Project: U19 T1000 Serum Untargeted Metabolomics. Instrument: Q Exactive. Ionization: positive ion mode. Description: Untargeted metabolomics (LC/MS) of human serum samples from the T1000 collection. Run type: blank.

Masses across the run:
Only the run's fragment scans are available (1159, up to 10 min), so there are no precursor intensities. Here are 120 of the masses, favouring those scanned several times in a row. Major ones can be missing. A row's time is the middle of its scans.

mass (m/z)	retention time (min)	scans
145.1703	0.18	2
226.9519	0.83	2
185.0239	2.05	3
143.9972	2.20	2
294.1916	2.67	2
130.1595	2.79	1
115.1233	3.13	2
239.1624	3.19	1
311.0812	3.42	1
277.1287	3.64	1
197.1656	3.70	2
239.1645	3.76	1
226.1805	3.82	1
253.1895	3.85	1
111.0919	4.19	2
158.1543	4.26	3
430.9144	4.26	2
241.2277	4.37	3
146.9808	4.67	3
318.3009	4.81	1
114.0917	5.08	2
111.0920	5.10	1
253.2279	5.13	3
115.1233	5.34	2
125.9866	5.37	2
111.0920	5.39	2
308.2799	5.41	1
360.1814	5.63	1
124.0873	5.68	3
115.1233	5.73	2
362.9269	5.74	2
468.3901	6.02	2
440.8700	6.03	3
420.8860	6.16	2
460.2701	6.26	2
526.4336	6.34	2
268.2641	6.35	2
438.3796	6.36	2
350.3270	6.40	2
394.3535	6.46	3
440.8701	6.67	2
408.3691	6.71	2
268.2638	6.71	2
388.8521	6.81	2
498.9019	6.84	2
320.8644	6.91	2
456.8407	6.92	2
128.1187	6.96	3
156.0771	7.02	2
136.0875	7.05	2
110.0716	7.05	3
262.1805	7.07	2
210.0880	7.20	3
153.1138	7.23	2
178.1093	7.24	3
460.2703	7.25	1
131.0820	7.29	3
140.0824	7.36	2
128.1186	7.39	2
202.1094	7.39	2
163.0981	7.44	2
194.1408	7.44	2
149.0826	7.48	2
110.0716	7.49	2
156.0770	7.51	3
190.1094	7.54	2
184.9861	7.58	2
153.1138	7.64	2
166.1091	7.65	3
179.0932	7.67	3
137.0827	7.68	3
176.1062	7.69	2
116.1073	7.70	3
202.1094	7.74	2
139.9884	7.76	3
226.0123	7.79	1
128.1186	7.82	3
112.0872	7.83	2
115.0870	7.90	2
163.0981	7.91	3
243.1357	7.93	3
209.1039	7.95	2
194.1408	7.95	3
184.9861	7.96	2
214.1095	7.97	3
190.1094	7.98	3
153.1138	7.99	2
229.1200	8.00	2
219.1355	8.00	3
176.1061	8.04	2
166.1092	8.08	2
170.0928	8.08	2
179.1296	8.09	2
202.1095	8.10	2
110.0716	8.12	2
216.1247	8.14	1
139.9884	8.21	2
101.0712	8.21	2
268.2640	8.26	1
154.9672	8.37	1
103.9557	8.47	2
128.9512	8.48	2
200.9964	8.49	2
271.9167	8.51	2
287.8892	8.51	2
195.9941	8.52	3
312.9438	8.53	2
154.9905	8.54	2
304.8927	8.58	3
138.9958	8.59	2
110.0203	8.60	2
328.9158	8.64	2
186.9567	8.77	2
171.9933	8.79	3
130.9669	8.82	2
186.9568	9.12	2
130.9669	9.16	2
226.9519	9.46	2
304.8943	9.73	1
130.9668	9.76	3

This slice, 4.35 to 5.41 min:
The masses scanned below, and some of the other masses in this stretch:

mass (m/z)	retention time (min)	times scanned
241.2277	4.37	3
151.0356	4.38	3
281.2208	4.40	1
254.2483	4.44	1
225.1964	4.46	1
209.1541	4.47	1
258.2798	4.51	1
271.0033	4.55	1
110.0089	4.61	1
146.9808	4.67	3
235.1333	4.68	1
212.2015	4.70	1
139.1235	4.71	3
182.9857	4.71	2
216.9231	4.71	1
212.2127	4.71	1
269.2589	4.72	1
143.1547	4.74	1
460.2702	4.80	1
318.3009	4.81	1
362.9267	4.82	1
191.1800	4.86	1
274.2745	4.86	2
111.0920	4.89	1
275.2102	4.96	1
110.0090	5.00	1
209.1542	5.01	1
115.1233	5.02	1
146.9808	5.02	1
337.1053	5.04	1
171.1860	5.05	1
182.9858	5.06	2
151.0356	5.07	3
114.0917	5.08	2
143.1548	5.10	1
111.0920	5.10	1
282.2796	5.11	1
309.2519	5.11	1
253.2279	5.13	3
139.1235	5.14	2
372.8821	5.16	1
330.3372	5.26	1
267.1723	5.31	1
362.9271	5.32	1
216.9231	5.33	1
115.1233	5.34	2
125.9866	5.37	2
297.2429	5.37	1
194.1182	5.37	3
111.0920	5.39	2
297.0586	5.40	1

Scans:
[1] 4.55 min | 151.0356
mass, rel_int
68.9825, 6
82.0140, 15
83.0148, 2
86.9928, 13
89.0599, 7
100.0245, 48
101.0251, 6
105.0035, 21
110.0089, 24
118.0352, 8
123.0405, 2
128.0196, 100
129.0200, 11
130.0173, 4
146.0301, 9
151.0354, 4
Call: Probably not a sample metabolite as such: magnesium adduct ion, MgC5H7N2O2+. Confidence 0.79.

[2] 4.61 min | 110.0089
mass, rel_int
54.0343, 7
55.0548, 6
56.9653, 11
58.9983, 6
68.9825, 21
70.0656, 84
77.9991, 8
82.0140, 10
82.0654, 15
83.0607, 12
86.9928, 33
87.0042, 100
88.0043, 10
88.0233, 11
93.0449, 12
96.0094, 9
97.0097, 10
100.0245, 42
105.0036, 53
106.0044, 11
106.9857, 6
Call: Probably not a sample metabolite as such: magnesium adduct ion, MgC3H4NO2+. Confidence 0.78.

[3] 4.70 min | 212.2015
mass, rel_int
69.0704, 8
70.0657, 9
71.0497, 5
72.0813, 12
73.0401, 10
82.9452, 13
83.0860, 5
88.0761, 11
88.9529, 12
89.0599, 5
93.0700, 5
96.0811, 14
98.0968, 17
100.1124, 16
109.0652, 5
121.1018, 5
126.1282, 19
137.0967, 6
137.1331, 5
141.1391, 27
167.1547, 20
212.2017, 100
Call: Likely formula C13H25NO ([M+H]+, ion C13H26NO+). Confidence 0.82.
Possible structures for C13H25NO [M+H]+ (probability): N-Ethyl-4-menthane-3-carboxamide, CCNC(=O)C1CC(C)CCC1C(C)C, p=33% | N-undec-10-enylacetamide, C=CCCCCCCCCCNC(C)=O, p=4% | other, p=63%
Assigned peaks: 212.2017 = C13H26NO+ (precursor) | 137.1331 = C10H17+ (loss of C3H9NO) | 126.1282 = C8H16N+ (loss of C5H10O) | 109.0652 = C7H9O+ | 100.1124 = C6H14N+ | 98.0968 = C6H12N+ | 96.0811 = C6H10N+ | 93.0700 = C7H9+ | 88.0761 = C4H10NO+ | 83.0860 = C6H11+ | 72.0813 = C4H10N+ | 71.0497 = C4H7O+ | 70.0657 = C4H8N+ | 69.0704 = C5H9+

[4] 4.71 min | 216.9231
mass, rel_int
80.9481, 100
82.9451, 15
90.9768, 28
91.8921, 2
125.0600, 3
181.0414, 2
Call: Probably not a sample metabolite as such: salt cluster ion, C2O2ClF3Na3+. Confidence 0.97.

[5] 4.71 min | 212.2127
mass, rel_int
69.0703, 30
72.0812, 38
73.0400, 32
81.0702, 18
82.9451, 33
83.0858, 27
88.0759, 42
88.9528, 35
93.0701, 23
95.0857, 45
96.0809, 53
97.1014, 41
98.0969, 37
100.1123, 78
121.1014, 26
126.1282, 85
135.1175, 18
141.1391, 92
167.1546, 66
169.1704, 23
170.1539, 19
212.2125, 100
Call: Likely formula C12H25N3 ([M+H]+, ion C12H26N3+). Confidence 0.85.
Assigned peaks: 212.2125 = C12H26N3+ (precursor) | 169.1704 = C10H21N2+ (loss of C2H5N) | 167.1546 = C10H19N2+ (loss of C2H7N) | 141.1391 = C8H17N2+ (loss of C4H9N) | 126.1282 = C8H16N+ (loss of C4H10N2) | 100.1123 = C6H14N+ | 98.0969 = C6H12N+ | 97.1014 = C7H13+ | 96.0809 = C6H10N+ | 95.0857 = C7H11+ | 93.0701 = C7H9+ | 83.0858 = C6H11+ | 81.0702 = C6H9+ | 72.0812 = C4H10N+ | 69.0703 = C5H9+

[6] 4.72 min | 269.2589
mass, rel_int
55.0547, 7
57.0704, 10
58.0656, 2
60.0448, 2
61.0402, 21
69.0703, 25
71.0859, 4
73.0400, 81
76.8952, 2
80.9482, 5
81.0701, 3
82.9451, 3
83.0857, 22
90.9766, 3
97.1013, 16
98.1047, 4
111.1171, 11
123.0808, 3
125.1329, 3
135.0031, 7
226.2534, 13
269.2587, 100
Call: Likely formula C16H32N2O ([M+H]+, ion C16H33N2O+). Confidence 0.81.
Assigned peaks: 269.2587 = C16H33N2O+ (precursor) | 226.2534 = C15H32N+ (loss of HNCO) | 111.1171 = C8H15+ | 97.1013 = C7H13+ | 83.0857 = C6H11+ | 73.0400 = C2H5N2O+ | 71.0859 = C5H11+ | 69.0703 = C5H9+ | 57.0704 = C4H9+ | 55.0547 = C4H7+

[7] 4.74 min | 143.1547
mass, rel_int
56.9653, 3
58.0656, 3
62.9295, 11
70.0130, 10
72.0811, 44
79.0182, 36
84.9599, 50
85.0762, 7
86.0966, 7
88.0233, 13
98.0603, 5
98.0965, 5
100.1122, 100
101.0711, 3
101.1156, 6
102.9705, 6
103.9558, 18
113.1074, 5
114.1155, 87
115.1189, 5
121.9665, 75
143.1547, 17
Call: Likely formula C8H18N2 ([M+H]+, ion C8H19N2+). Confidence 0.73.
Assigned peaks: 143.1547 = C8H19N2+ (precursor) | 113.1074 = C6H13N2+ (loss of C2H6) | 100.1122 = C6H14N+ (loss of C2H5N) | 98.0965 = C6H12N+ (loss of C2H7N) | 86.0966 = C5H12N+ (loss of C3H7N) | 85.0762 = C4H9N2+ (loss of C4H10) | 72.0811 = C4H10N+ (loss of C4H9N)

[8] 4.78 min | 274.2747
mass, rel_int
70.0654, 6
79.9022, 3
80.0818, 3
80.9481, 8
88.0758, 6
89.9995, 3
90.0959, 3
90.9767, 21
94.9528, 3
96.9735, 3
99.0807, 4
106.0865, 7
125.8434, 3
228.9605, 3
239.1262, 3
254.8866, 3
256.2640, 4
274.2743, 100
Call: The ion is C16H36NO2+.

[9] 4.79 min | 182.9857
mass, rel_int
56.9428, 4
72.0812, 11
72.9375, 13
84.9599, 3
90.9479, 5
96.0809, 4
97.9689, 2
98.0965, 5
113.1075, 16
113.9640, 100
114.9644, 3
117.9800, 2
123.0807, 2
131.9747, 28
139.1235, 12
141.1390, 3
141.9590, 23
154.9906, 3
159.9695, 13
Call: Likely inorganic or metal-containing ion. Confidence 0.80.

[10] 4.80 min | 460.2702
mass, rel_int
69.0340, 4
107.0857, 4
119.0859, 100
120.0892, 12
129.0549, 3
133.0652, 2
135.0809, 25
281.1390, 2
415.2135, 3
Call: Small ions: 135.0809 C9H11O+, 119.0859 C9H11+. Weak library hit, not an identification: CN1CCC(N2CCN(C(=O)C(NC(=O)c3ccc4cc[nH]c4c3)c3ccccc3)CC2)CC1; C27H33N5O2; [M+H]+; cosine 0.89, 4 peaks.

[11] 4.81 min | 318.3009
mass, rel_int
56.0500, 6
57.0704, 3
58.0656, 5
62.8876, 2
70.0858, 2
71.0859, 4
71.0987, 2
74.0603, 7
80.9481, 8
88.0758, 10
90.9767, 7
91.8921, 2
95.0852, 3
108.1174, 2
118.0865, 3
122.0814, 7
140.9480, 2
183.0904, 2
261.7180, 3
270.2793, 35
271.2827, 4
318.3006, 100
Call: Tentatively N,N-bis(2-hydroxyethyl)tetradecan-1-amine oxide, CCCCCCCCCCCCCC[N+]([O-])(CCO)CCO or a related isomer (C18H39NO3, [M+H]+). Confidence 0.69. Class: Organonitrogen compounds.
Assigned peaks: 318.3006 = C18H40NO3+ (precursor) | 270.2793 = C17H36NO+ (loss of CH4O2) | 122.0814 = C4H12NO3+ | 118.0865 = C5H12NO2+ | 95.0852 = C7H11+ | 88.0758 = C4H10NO+ | 74.0603 = C3H8NO+ | 71.0859 = C5H11+ | 58.0656 = C3H8N+ | 57.0704 = C4H9+ | 56.0500 = C3H6N+

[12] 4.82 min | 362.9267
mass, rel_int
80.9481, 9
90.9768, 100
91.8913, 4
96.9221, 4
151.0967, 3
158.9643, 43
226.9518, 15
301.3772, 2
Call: Likely salt cluster ion. Confidence 0.80.

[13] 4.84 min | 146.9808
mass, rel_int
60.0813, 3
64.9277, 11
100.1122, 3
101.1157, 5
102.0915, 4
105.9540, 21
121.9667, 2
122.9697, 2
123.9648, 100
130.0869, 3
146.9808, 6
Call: Likely inorganic or metal-containing ion. Confidence 0.80.

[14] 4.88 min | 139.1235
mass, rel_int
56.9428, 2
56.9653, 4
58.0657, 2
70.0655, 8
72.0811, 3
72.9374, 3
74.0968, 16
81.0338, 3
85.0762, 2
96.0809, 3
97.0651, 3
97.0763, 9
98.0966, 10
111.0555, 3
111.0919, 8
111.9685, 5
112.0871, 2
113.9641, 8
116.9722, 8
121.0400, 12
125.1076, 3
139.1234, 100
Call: Best ion formula, uncertain: C8H15N2+. The call may need more than this one scan. Confidence 0.78.
Assigned peaks: 139.1234 = C8H15N2+ (precursor) | 125.1076 = C7H13N2+ (loss of CH2) | 111.0919 = C6H11N2+ (loss of C2H4) | 98.0966 = C6H12N+ (loss of C2H3N) | 97.0763 = C5H9N2+ (loss of C3H6) | 96.0809 = C6H10N+ (loss of C2H5N) | 85.0762 = C4H9N2+ (loss of C4H6) | 74.0968 = C4H12N+ (loss of C4H3N) | 72.0811 = C4H10N+ (loss of C4H5N) | 70.0655 = C4H8N+ (loss of C4H7N) | 58.0657 = C3H8N+ (loss of C5H7N)

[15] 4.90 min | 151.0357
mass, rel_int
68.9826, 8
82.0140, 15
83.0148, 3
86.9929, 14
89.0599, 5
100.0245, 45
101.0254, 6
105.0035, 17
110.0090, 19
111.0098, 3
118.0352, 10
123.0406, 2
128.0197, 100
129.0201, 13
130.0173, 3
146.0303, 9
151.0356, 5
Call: Probably not a sample metabolite as such: magnesium adduct ion, MgC5H7N2O2+. Confidence 0.79.

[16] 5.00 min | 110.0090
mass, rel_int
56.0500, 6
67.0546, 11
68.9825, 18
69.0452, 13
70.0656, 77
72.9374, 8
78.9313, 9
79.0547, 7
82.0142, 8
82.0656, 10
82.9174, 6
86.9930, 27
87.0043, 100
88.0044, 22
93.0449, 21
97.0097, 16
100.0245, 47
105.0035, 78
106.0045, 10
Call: Probably not a sample metabolite as such: magnesium adduct ion, MgC3H4NO2+. Confidence 0.78.

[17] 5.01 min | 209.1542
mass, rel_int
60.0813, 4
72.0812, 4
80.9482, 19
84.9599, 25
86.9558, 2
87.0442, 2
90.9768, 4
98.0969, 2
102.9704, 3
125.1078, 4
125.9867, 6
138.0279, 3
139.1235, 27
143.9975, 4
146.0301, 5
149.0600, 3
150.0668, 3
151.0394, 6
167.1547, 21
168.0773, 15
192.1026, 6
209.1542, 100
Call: Small ions: 167.1547 C10H19N2+, 139.1235 C8H15N2+, 87.0442 C4H7O2+, 72.0812 C4H10N+, 60.0813 C3H10N+.

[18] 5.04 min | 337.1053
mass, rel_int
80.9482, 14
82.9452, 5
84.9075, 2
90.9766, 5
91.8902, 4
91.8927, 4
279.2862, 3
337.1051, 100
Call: Best ion formula, uncertain: C18H18NaO5+. This ion alone may not settle the call.

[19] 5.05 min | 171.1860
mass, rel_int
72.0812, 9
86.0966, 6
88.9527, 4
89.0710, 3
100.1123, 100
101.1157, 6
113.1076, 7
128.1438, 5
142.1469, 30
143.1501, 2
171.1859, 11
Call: Likely formula C10H22N2 ([M+H]+, ion C10H23N2+). Confidence 0.88.
Possible structures for C10H22N2 [M+H]+ (probability): N,N,N',N'-tetraethylethene-1,2-diamine, CCN(C=CN(CC)CC)CC, p=17% | other, p=83%
Assigned peaks: 171.1859 = C10H23N2+ (precursor) | 128.1438 = C8H18N+ (loss of C2H5N) | 113.1076 = C6H13N2+ (loss of C4H10) | 100.1123 = C6H14N+ (loss of C4H9N) | 86.0966 = C5H12N+ (loss of C5H11N) | 72.0812 = C4H10N+ (loss of C6H13N)

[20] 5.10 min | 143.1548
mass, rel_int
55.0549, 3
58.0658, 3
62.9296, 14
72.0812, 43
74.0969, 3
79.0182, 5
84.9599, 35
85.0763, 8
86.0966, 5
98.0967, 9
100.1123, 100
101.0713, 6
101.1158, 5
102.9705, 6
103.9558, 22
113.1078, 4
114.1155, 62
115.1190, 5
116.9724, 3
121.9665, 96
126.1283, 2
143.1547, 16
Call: Likely formula C8H18N2 ([M+H]+, ion C8H19N2+). Confidence 0.80.
Assigned peaks: 143.1547 = C8H19N2+ (precursor) | 100.1123 = C6H14N+ (loss of C2H5N) | 98.0967 = C6H12N+ (loss of C2H7N) | 86.0966 = C5H12N+ (loss of C3H7N) | 85.0763 = C4H9N2+ (loss of C4H10) | 72.0812 = C4H10N+ (loss of C4H9N)

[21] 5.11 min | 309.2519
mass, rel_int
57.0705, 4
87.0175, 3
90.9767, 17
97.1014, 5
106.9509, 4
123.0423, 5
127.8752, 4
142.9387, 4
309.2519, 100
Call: Best ion formula, uncertain: C16H34N2NaO2+. This ion alone may not settle the call.

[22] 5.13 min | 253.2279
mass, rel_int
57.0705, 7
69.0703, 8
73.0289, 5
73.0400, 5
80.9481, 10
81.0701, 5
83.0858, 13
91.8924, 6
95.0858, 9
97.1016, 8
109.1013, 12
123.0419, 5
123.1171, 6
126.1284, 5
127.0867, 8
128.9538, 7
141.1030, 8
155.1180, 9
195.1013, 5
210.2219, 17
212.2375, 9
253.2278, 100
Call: Best ion formula, uncertain: C15H29N2O+. This scan alone may not settle the call. Confidence 0.78.
Assigned peaks: 253.2278 = C15H29N2O+ (precursor) | 210.2219 = C14H28N+ (loss of HNCO) | 155.1180 = C8H15N2O+ (loss of C7H14) | 141.1030 = C7H13N2O+ | 127.0867 = C6H11N2O+ | 126.1284 = C8H16N+ | 123.1171 = C9H15+ | 109.1013 = C8H13+ | 97.1016 = C7H13+ | 95.0858 = C7H11+ | 83.0858 = C6H11+ | 81.0701 = C6H9+ | 73.0400 = C2H5N2O+ | 69.0703 = C5H9+ | 57.0705 = C4H9+

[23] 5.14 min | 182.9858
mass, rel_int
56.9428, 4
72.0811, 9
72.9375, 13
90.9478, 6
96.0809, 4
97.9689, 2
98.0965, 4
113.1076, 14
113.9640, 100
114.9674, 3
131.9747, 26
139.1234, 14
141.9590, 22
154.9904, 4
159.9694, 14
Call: Likely inorganic or metal-containing ion. Confidence 0.80.

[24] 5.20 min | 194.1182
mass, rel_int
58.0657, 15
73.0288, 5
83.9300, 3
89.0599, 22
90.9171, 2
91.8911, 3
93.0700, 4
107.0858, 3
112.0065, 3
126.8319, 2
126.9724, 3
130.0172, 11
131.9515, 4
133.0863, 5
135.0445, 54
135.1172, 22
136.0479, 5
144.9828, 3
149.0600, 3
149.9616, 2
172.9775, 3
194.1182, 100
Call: Best ion formula, uncertain: C11H16NO2+. Confidence 0.66.
Possible structures for C11H16NO2 [M]+ (probability): (3-carboxyphenyl)methyl-trimethylazanium, C[N+](C)(C)Cc1cccc(C(=O)O)c1, p=39% | (4-carboxyphenyl)methyl-trimethylazanium, C[N+](C)(C)Cc1ccc(C(=O)O)cc1, p=5% | other, p=56%
Assigned peaks: 194.1182 = C11H16NO2+ (precursor) | 149.0600 = C9H9O2+ (loss of C2H7N) | 135.1172 = C10H15+ (loss of CHNO2) | 135.0445 = C8H7O2+ (loss of C3H9N) | 107.0858 = C8H11+ (loss of C3H5NO2) | 93.0700 = C7H9+ | 73.0288 = C3H5O2+ | 58.0657 = C3H8N+

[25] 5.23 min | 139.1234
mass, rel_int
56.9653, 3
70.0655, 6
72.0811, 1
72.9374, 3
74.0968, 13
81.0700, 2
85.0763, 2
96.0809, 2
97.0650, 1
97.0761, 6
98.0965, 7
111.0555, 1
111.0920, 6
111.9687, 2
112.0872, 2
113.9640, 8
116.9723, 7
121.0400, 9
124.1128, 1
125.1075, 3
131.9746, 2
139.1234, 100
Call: Best ion formula, uncertain: C8H15N2+. This scan alone may not settle the call. Confidence 0.83.
Assigned peaks: 139.1234 = C8H15N2+ (precursor) | 125.1075 = C7H13N2+ (loss of CH2) | 111.0920 = C6H11N2+ (loss of C2H4) | 98.0965 = C6H12N+ (loss of C2H3N) | 97.0761 = C5H9N2+ (loss of C3H6) | 96.0809 = C6H10N+ (loss of C2H5N) | 85.0763 = C4H9N2+ (loss of C4H6) | 81.0700 = C6H9+ (loss of C2H6N2) | 74.0968 = C4H12N+ (loss of C4H3N) | 72.0811 = C4H10N+ (loss of C4H5N) | 70.0655 = C4H8N+ (loss of C4H7N)

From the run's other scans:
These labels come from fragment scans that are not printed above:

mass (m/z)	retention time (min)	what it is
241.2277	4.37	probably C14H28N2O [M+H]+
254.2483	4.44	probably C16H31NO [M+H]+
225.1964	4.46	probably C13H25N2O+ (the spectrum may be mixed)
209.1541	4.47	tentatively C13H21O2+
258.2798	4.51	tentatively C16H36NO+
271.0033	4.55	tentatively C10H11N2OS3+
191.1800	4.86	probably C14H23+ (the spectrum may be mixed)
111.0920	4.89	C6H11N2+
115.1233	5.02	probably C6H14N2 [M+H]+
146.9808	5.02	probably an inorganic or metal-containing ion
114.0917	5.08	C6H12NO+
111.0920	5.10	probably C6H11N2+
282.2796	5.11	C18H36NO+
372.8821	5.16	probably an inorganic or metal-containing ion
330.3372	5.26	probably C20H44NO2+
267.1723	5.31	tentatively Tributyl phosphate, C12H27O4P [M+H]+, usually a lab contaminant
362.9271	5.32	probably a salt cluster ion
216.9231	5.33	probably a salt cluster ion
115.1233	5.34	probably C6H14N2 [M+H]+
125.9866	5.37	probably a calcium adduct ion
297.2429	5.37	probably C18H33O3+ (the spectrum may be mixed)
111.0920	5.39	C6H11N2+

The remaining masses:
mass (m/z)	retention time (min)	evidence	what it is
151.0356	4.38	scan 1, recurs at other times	probably a magnesium adduct ion (perhaps background, or a peak's tail)
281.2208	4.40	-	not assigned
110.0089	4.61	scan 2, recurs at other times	probably a magnesium adduct ion (perhaps background, or a peak's tail)
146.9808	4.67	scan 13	probably an inorganic or metal-containing ion
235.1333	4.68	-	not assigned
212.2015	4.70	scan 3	probably C13H25NO [M+H]+
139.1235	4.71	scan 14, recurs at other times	tentatively C8H15N2+ (perhaps background, or a peak's tail)
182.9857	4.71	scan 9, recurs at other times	probably an inorganic or metal-containing ion (perhaps background, or a peak's tail)
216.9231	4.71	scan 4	probably a salt cluster ion
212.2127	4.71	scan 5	probably C12H25N3 [M+H]+
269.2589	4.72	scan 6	probably C16H32N2O [M+H]+
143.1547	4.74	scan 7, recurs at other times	probably C8H18N2 [M+H]+ (perhaps background, or a peak's tail)
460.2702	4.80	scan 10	not assigned
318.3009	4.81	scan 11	tentatively N,N-bis(2-hydroxyethyl)tetradecan-1-amine oxide or an isomer, C18H39NO3 [M+H]+, usually a lab contaminant
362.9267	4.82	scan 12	probably a salt cluster ion
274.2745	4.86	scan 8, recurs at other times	probably C16H36NO2+ (perhaps background, or a peak's tail)
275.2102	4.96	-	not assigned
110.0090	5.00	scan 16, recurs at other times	probably a magnesium adduct ion (perhaps background, or a peak's tail)
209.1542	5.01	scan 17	not assigned
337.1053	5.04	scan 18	tentatively C18H18NaO5+
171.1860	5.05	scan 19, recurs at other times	probably C10H22N2 [M+H]+ (perhaps background, or a peak's tail)
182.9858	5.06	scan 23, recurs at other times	probably an inorganic or metal-containing ion (perhaps background, or a peak's tail)
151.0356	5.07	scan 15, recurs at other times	probably a magnesium adduct ion (perhaps background, or a peak's tail)
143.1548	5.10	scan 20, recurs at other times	probably C8H18N2 [M+H]+ (perhaps background, or a peak's tail)
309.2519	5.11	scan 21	tentatively C16H34N2NaO2+
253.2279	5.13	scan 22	tentatively C15H29N2O+
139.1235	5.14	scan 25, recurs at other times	tentatively C8H15N2+ (perhaps background, or a peak's tail)
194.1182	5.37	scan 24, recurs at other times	tentatively C11H16NO2+ (perhaps background, or a peak's tail)
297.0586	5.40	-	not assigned